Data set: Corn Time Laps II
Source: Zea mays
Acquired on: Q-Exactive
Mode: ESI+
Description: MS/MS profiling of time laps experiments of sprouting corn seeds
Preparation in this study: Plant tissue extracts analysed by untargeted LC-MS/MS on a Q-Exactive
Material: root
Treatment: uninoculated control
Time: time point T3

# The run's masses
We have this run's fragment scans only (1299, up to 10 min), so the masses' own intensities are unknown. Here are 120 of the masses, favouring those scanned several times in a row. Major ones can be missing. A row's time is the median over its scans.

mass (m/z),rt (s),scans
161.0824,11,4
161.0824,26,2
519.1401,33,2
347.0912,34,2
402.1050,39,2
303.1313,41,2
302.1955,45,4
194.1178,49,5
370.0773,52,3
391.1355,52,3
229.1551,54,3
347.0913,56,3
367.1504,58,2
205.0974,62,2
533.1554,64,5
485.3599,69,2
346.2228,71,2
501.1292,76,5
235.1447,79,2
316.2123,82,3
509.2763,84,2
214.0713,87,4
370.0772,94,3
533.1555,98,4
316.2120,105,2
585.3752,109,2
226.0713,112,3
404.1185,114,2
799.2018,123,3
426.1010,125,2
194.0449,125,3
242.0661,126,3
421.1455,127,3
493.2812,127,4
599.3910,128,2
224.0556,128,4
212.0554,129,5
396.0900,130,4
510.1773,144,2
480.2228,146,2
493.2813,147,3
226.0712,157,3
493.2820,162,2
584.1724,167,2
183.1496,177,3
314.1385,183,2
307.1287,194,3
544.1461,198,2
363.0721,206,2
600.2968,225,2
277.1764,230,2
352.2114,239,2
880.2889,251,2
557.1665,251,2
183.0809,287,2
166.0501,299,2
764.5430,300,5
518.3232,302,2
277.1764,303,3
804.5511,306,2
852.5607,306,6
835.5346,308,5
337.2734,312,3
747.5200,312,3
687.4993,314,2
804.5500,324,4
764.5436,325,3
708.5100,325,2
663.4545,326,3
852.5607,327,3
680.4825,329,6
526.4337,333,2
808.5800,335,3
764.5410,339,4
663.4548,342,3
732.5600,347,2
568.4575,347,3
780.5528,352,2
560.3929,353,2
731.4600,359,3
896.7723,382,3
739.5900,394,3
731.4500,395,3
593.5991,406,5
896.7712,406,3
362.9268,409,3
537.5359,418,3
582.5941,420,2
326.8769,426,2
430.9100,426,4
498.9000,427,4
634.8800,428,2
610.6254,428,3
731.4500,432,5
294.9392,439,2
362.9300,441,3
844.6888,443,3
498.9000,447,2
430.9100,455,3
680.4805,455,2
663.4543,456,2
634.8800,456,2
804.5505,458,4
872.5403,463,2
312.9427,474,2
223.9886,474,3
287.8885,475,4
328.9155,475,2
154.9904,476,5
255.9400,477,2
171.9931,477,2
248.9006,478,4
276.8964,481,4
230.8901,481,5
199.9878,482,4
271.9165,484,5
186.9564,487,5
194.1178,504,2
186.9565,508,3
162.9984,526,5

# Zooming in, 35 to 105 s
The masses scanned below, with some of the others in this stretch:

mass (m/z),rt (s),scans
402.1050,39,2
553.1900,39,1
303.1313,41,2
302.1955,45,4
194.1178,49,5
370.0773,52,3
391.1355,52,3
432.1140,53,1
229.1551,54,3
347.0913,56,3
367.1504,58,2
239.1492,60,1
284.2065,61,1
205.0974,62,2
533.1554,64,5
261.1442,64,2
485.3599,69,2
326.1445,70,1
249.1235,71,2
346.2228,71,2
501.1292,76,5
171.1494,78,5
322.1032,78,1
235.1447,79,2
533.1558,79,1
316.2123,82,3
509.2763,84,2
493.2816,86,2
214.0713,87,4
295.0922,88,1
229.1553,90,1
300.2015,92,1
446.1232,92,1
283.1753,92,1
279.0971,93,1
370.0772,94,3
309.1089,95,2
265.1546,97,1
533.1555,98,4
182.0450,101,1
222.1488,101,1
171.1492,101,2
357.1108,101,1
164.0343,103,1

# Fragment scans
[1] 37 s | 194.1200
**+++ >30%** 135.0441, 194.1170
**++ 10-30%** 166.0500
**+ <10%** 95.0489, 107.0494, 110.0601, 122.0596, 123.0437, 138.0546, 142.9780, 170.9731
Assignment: Likely formula C11H15NO2 ([M+H]+, ion C11H16NO2+). Estimated probability 0.82.
Peak formulas, by exact mass:
  95.0489: C6H7O+ (C5H9NO lost)
  107.0494: C7H7O+ (C4H9NO lost)
  110.0601: C6H8NO+ (C5H8O lost)
  123.0437: C7H7O2+ (C4H9N lost)
  135.0441: C8H7O2+ (C3H9N lost)
  138.0546: C7H8NO2+ (C4H8 lost)
  194.1170: C11H16NO2+ (precursor)
Structure candidates for C11H15NO2 [M+H]+, most likely first:
  0.04 1,3-Benzodioxolylbutanamine, CCC(N)Cc1ccc2c(c1)OCO2
  0.03 CNC(C)Cc1cccc(C(=O)O)c1 (in silico)
  0.03 2-phenyl-2-(propan-2-ylamino)acetic acid, CC(C)NC(C(=O)O)c1ccccc1
  0.90 something else

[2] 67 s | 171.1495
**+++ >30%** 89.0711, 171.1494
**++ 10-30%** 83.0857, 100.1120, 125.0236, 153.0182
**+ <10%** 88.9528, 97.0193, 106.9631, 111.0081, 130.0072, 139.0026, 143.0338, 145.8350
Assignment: Likely formula C9H18N2O ([M+H]+, ion C9H19N2O+). This scan alone may not settle the call. Estimated probability 0.89.
Peak formulas, by exact mass:
  83.0857: C6H11+ (C3H8N2O lost)
  89.0711: C3H9N2O+ (C6H10 lost)
  100.1120: C6H14N+ (C3H5NO lost)
  171.1494: C9H19N2O+ (precursor)

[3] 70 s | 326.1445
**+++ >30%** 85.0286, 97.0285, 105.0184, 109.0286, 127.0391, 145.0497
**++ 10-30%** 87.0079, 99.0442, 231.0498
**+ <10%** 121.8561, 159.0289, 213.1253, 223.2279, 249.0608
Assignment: Likely formula C12H20O9 ([M+NH4]+, ion C12H24NO9+). Estimated probability 0.99. Class: Organooxygen compounds.
Peak formulas, by exact mass:
  85.0286: C4H5O2+
  87.0079: C3H3O3+
  97.0285: C5H5O2+
  99.0442: C5H7O2+
  105.0184: C3H5O4+
  109.0286: C6H5O2+
  127.0391: C6H7O3+
  145.0497: C6H9O4+
  159.0289: C6H7O5+
  231.0498: C9H11O7+
  249.0608: C9H13O8+
Structure candidates for C12H20O9 [M+NH4]+, most likely first:
  0.15 CC(C)OC1OC(COC(=O)CC(=O)O)C(O)C(O)C1O (in silico)
  0.07 CCCOC1OC(COC(=O)CC(=O)O)C(O)C(O)C1O (in silico)
  0.78 something else

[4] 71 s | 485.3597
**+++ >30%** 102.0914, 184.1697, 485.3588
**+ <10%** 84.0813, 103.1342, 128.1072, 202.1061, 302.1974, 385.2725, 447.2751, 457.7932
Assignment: Likely formula C26H48N2O6 ([M+H]+, ion C26H49N2O6+). Estimated probability 0.98. Class: Piperidines.
Peak formulas, by exact mass:
  84.0813: C5H10N+
  102.0914: C5H12NO+
  128.1072: C7H14NO+
  184.1697: C11H22NO+
  302.1974: C15H28NO5+
  385.2725: C25H37O3+
  485.3588: C26H49N2O6+ (precursor)
Structure candidates for C26H48N2O6 [M+H]+, most likely first:
  0.49 CC1(C)CC(OC(=O)CCC(=O)OC2CC(C)(C)N(CCO)C(C)(C)C2)CC(C)(C)N1CCO
  0.05 CCON1C(C)(C)CC(OC(=O)CCC(=O)OC2CC(C)(C)N(OCC)C(C)(C)C2)CC1(C)C
  0.46 something else

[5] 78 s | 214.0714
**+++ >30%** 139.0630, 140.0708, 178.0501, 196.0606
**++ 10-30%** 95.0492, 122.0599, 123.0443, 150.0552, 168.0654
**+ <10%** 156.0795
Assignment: Likely formula C9H11NO5 ([M+H]+, ion C9H12NO5+). Estimated probability 1.00.
Peak formulas, by exact mass:
  95.0492: C6H7O+
  122.0599: C7H8NO+ (C2H4O4 lost)
  123.0443: C7H7O2+ (C2H5NO3 lost)
  139.0630: C7H9NO2+•
  140.0708: C7H10NO2+ (C2H2O3 lost)
  150.0552: C8H8NO2+ (CH2O2 + H2O lost)
  168.0654: C8H10NO3+ (CH2O2 lost)
  178.0501: C9H8NO3+ (2 H2O lost)
  196.0606: C9H10NO4+ (H2O lost)

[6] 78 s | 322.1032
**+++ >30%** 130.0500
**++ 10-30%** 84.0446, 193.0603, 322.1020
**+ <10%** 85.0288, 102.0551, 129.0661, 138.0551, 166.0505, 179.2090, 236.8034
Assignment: Ion formula C14H16N3O6+; adduct and structure open. Estimated probability 1.00. Class: Carboxylic acids and derivatives.
Peak formulas, by exact mass:
  84.0446: C4H6NO+
  85.0288: C4H5O2+
  102.0551: C4H8NO2+
  129.0661: C5H9N2O2+
  130.0500: C5H8NO3+
  166.0505: C8H8NO3+
  193.0603: C9H9N2O3+
  322.1020: C14H16N3O6+ (precursor)

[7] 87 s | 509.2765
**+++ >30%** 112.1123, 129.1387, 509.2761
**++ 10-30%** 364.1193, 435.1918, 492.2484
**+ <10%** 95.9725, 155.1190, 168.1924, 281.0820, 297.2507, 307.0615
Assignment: Likely formula C28H36N4O5 ([M+H]+, ion C28H37N4O5+). Estimated probability 0.98.
Peak formulas, by exact mass:
  112.1123: C7H14N+
  129.1387: C7H17N2+
  281.0820: C17H13O4+
  307.0615: C18H11O5+
  364.1193: C21H18NO5+
  435.1918: C25H27N2O5+ (C3H10N2 lost)
  492.2484: C28H34N3O5+ (NH3 lost)
  509.2761: C28H37N4O5+ (precursor)

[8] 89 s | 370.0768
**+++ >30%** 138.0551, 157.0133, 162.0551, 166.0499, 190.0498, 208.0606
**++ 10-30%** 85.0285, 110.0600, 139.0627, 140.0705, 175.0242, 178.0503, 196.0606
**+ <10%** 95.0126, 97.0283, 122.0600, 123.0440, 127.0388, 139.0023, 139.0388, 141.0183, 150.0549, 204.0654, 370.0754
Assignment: Ion formula probably C15H16NO10+. Estimated probability 0.81.
Peak formulas, by exact mass:
  85.0285: C4H5O2+
  110.0600: C6H8NO+
  123.0440: C7H7O2+
  138.0551: C7H8NO2+
  139.0627: C7H9NO2+•
  140.0705: C7H10NO2+
  150.0549: C8H8NO2+
  157.0133: C6H5O5+
  162.0551: C9H8NO2+
  166.0499: C8H8NO3+
  175.0242: C6H7O6+
  178.0503: C9H8NO3+
  190.0498: C10H8NO3+
  196.0606: C9H10NO4+
  208.0606: C10H10NO4+
  370.0754: C15H16NO10+ (precursor)

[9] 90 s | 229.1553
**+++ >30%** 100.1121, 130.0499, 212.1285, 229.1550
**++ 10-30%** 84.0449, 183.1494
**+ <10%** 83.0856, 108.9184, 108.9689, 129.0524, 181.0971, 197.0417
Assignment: Likely formula C11H20N2O3 ([M+H]+, ion C11H21N2O3+). Estimated probability 0.99. Class: Carboxylic acids and derivatives.
Peak formulas, by exact mass:
  83.0856: C6H11+
  84.0449: C4H6NO+
  100.1121: C6H14N+
  130.0499: C5H8NO3+ (C6H13N lost)
  181.0971: C9H13N2O2+
  183.1494: C10H19N2O+ (CH2O2 lost)
  212.1285: C11H18NO3+ (NH3 lost)
  229.1550: C11H21N2O3+ (precursor)
Structure candidates for C11H20N2O3 [M+H]+, most likely first:
  0.49 2-amino-5-(cyclohexylamino)-5-oxopentanoic acid, NC(CCC(=O)NC1CCCCC1)C(=O)O
  0.51 something else

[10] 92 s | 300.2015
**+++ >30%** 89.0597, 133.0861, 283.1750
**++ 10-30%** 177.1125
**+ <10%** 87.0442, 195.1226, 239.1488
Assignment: C12H26O7, seen as [M+NH4]+; assigned to Hexaethylene glycol, OCCOCCOCCOCCOCCOCCO. Estimated probability 0.95. Class: Organooxygen compounds.
Peak formulas, by exact mass:
  89.0597: C4H9O2+ (*CCOCCO)
  133.0861: C6H13O3+ (*CCOCCOCCO)
  283.1750: C12H27O7+ (NH3 lost)
Structure candidates for C12H26O7 [M+NH4]+, most likely first:
  0.95 Hexaethylene glycol, OCCOCCOCCOCCOCCOCCO
  0.05 something else

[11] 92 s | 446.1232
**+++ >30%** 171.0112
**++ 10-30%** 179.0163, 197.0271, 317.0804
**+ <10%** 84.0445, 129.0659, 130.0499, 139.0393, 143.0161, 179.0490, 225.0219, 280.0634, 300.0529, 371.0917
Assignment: Likely formula C17H23N3O9S ([M+H]+, ion C17H24N3O9S+). Estimated probability 1.00. Class: Carboxylic acids and derivatives.
Peak formulas, by exact mass:
  84.0445: C4H6NO+
  130.0499: C5H8NO3+
  139.0393: C7H7O3+
  143.0161: C6H7O2S+
  171.0112: C7H7O3S+
  179.0163: C9H7O2S+
  197.0271: C9H9O3S+
  300.0529: C12H14NO6S+
  317.0804: C12H17N2O6S+
  371.0917: C15H19N2O7S+ (C2H5NO2 lost)
Structure candidates for C17H23N3O9S [M+H]+, most likely first:
  0.07 COc1cc(O)cc(SCC(NC(=O)CCC(N)C(=O)O)C(=O)NCC(=O)O)c1O
  0.04 Cc1c(O)cc(O)c(O)c1SCC(NC(=O)CCC(N)C(=O)O)C(=O)NCC(=O)O (in silico)
  0.04 Cc1cc(O)c(O)c(O)c1SCC(NC(=O)CCC(N)C(=O)O)C(=O)NCC(=O)O (in silico)
  0.03 Cc1c(SCC(NC(=O)CCC(N)C(=O)O)C(=O)NCC(=O)O)cc(O)c(O)c1O (in silico)
  0.82 something else

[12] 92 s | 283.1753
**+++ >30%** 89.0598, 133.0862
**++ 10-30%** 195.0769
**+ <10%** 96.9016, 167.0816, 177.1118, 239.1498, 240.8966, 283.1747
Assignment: Comes out with scan 10, and the two masses fit one molecule, C12H26O7, as [M+NH4]+ there and [M+H]+ here. [M+H]+ of C12H26O7, probably Hexaethylene glycol, OCCOCCOCCOCCOCCOCCO. Estimated probability 0.82. Class: Organooxygen compounds.
Peak formulas, by exact mass:
  89.0598: C4H9O2+ (*CCOCCO)
  133.0862: C6H13O3+ (*CCOCCOCCO)
  177.1118: C8H17O4+ (*CCOCCOCCOCCO)
  283.1747: C12H27O7+ (precursor)
Structure candidates for C12H26O7 [M+H]+, most likely first:
  0.82 Hexaethylene glycol, OCCOCCOCCOCCOCCOCCO
  0.18 something else

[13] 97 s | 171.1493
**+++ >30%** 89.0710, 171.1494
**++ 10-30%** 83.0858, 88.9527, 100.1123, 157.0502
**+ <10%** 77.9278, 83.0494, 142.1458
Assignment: Likely formula C9H18N2O ([M+H]+, ion C9H19N2O+). Estimated probability 0.91.
Peak formulas, by exact mass:
  83.0494: C5H7O+ (C4H12N2 lost)
  83.0858: C6H11+ (C3H8N2O lost)
  89.0710: C3H9N2O+ (C6H10 lost)
  100.1123: C6H14N+ (C3H5NO lost)
  171.1494: C9H19N2O+ (precursor)
Structure candidates for C9H18N2O [M+H]+, most likely first:
  0.04 2-amino-N-cyclohexylpropanamide, CC(N)C(=O)NC1CCCCC1
  0.04 2-(methylamino)-N-(1-methylcyclopentyl)acetamide, CNCC(=O)NC1(C)CCCC1
  0.04 1-Cyclohexyl-3-ethylurea, CCNC(=O)NC1CCCCC1
  0.88 something else

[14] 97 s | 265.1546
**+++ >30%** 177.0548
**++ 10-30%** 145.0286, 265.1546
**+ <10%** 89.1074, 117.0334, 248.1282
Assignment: C14H20N2O3, seen as [M+H]+; assigned to Feruloylputrescine, COc1cc(C=CC(=O)NCCCCN)ccc1O. Estimated probability 0.99. Class: Cinnamic acids and derivatives.
Peak formulas, by exact mass:
  89.1074: C4H13N2+ (*NCCCCN)
  145.0286: C9H5O2+
  177.0548: C10H9O3+ feruloyl acylium
  248.1282: C14H18NO3+ (NH3 lost)
  265.1546: C14H21N2O3+ (precursor)
Structure candidates for C14H20N2O3 [M+H]+, most likely first:
  0.99 Feruloylputrescine, COc1cc(C=CC(=O)NCCCCN)ccc1O
  0.01 something else

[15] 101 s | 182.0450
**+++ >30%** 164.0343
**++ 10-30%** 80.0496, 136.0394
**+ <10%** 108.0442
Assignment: Likely formula C8H7NO4 ([M+H]+, ion C8H8NO4+). Estimated probability 1.00.
Peak formulas, by exact mass:
  80.0496: C5H6N+
  108.0442: C6H6NO+ (C2H2O3 lost)
  136.0394: C7H6NO2+ (CH2O2 lost)
  164.0343: C8H6NO3+ (H2O lost)
Structure candidates for C8H7NO4 [M+H]+, most likely first:
  0.15 4-aminophthalic acid, Nc1ccc(C(=O)O)c(C(=O)O)c1
  0.14 DIBOA, O=C1C(O)Oc2ccccc2N1O
  0.71 something else

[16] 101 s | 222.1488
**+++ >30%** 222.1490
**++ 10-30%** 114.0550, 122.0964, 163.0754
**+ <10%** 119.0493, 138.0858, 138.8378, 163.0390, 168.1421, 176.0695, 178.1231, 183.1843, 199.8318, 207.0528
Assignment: Ion formula C13H20NO2+; adduct and structure open. Estimated probability 0.99.
Peak formulas, by exact mass:
  114.0550: C5H8NO2+
  119.0493: C8H7O+
  122.0964: C8H12N+
  163.0754: C10H11O2+ (C3H9N lost)
  178.1231: C11H16NO+ (C2H4O lost)
  222.1490: C13H20NO2+ (precursor)

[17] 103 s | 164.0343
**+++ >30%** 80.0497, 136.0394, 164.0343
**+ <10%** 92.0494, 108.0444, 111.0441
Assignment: Elutes with scan 15, and together they fit one molecule, C8H7NO4, as [M+H]+ there and [M+H-H2O]+ here. The ion is then C8H6NO3+.
Peak formulas, by exact mass:
  80.0497: C5H6N+ (C3O3 lost)
  108.0444: C6H6NO+ (C2O2 lost)
  136.0394: C7H6NO2+ (CO lost)
  164.0343: C8H6NO3+ (precursor)

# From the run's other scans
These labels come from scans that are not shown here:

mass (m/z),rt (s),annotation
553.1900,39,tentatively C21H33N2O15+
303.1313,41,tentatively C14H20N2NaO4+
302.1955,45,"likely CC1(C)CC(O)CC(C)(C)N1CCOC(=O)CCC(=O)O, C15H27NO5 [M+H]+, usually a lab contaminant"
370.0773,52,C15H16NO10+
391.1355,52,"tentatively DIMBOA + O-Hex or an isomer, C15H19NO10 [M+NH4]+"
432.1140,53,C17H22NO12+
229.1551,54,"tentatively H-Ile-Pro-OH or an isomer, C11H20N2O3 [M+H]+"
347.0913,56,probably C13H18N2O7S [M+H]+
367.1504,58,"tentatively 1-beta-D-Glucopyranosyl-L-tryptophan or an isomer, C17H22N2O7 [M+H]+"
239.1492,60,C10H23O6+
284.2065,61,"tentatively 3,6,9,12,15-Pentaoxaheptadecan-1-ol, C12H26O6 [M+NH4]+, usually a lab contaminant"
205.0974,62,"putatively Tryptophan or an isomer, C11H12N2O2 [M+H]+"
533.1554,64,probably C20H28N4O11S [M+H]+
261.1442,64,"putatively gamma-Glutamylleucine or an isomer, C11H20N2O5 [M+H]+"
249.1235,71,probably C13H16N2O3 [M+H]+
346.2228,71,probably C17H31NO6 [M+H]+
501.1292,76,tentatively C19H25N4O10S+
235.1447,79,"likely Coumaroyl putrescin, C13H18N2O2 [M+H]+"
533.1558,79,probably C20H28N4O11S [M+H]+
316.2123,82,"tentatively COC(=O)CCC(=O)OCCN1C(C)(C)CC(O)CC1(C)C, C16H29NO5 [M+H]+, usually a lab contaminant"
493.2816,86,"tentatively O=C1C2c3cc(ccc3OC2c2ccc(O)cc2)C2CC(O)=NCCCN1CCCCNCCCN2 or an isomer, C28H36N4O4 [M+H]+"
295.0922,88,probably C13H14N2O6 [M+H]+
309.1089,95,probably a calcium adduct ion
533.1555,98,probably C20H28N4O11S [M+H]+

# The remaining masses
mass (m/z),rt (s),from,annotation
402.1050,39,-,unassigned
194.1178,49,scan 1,probably C11H15NO2 [M+H]+
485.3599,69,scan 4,probably C26H48N2O6 [M+H]+
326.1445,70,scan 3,probably C12H20O9 [M+NH4]+
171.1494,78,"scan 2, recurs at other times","probably C9H18N2O [M+H]+ (perhaps background, or a peak's tail)"
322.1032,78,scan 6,C14H16N3O6+
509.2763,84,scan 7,probably C28H36N4O5 [M+H]+
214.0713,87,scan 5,probably C9H11NO5 [M+H]+
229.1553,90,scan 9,probably C11H20N2O3 [M+H]+
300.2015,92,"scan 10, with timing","probably [M+NH4]+ of the molecule that gives 283.1753 (likely Hexaethylene glycol), usually a lab contaminant"
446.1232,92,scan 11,probably C17H23N3O9S [M+H]+
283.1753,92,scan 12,"likely Hexaethylene glycol, C12H26O7 [M+H]+, usually a lab contaminant"
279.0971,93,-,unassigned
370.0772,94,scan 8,tentatively C15H16NO10+
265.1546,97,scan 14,"Feruloylputrescine, C14H20N2O3 [M+H]+"
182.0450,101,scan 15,probably C8H7NO4 [M+H]+
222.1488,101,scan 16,C13H20NO2+
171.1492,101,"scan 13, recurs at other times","probably C9H18N2O [M+H]+ (perhaps background, or a peak's tail)"
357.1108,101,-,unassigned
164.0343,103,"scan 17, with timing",probably [M+H-H2O]+ of the molecule that gives 182.0450 (C8H7NO4)

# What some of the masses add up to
- At 92 s, 2 masses probably come from one molecule, likely Hexaethylene glycol (C12H26O7), usually a lab contaminant: 283.1753 [M+H]+ and 300.2015 [M+NH4]+.
- At 101 s, 2 masses probably come from one molecule, C8H7NO4: 182.0450 [M+H]+ and 164.0343 [M+H-H2O]+.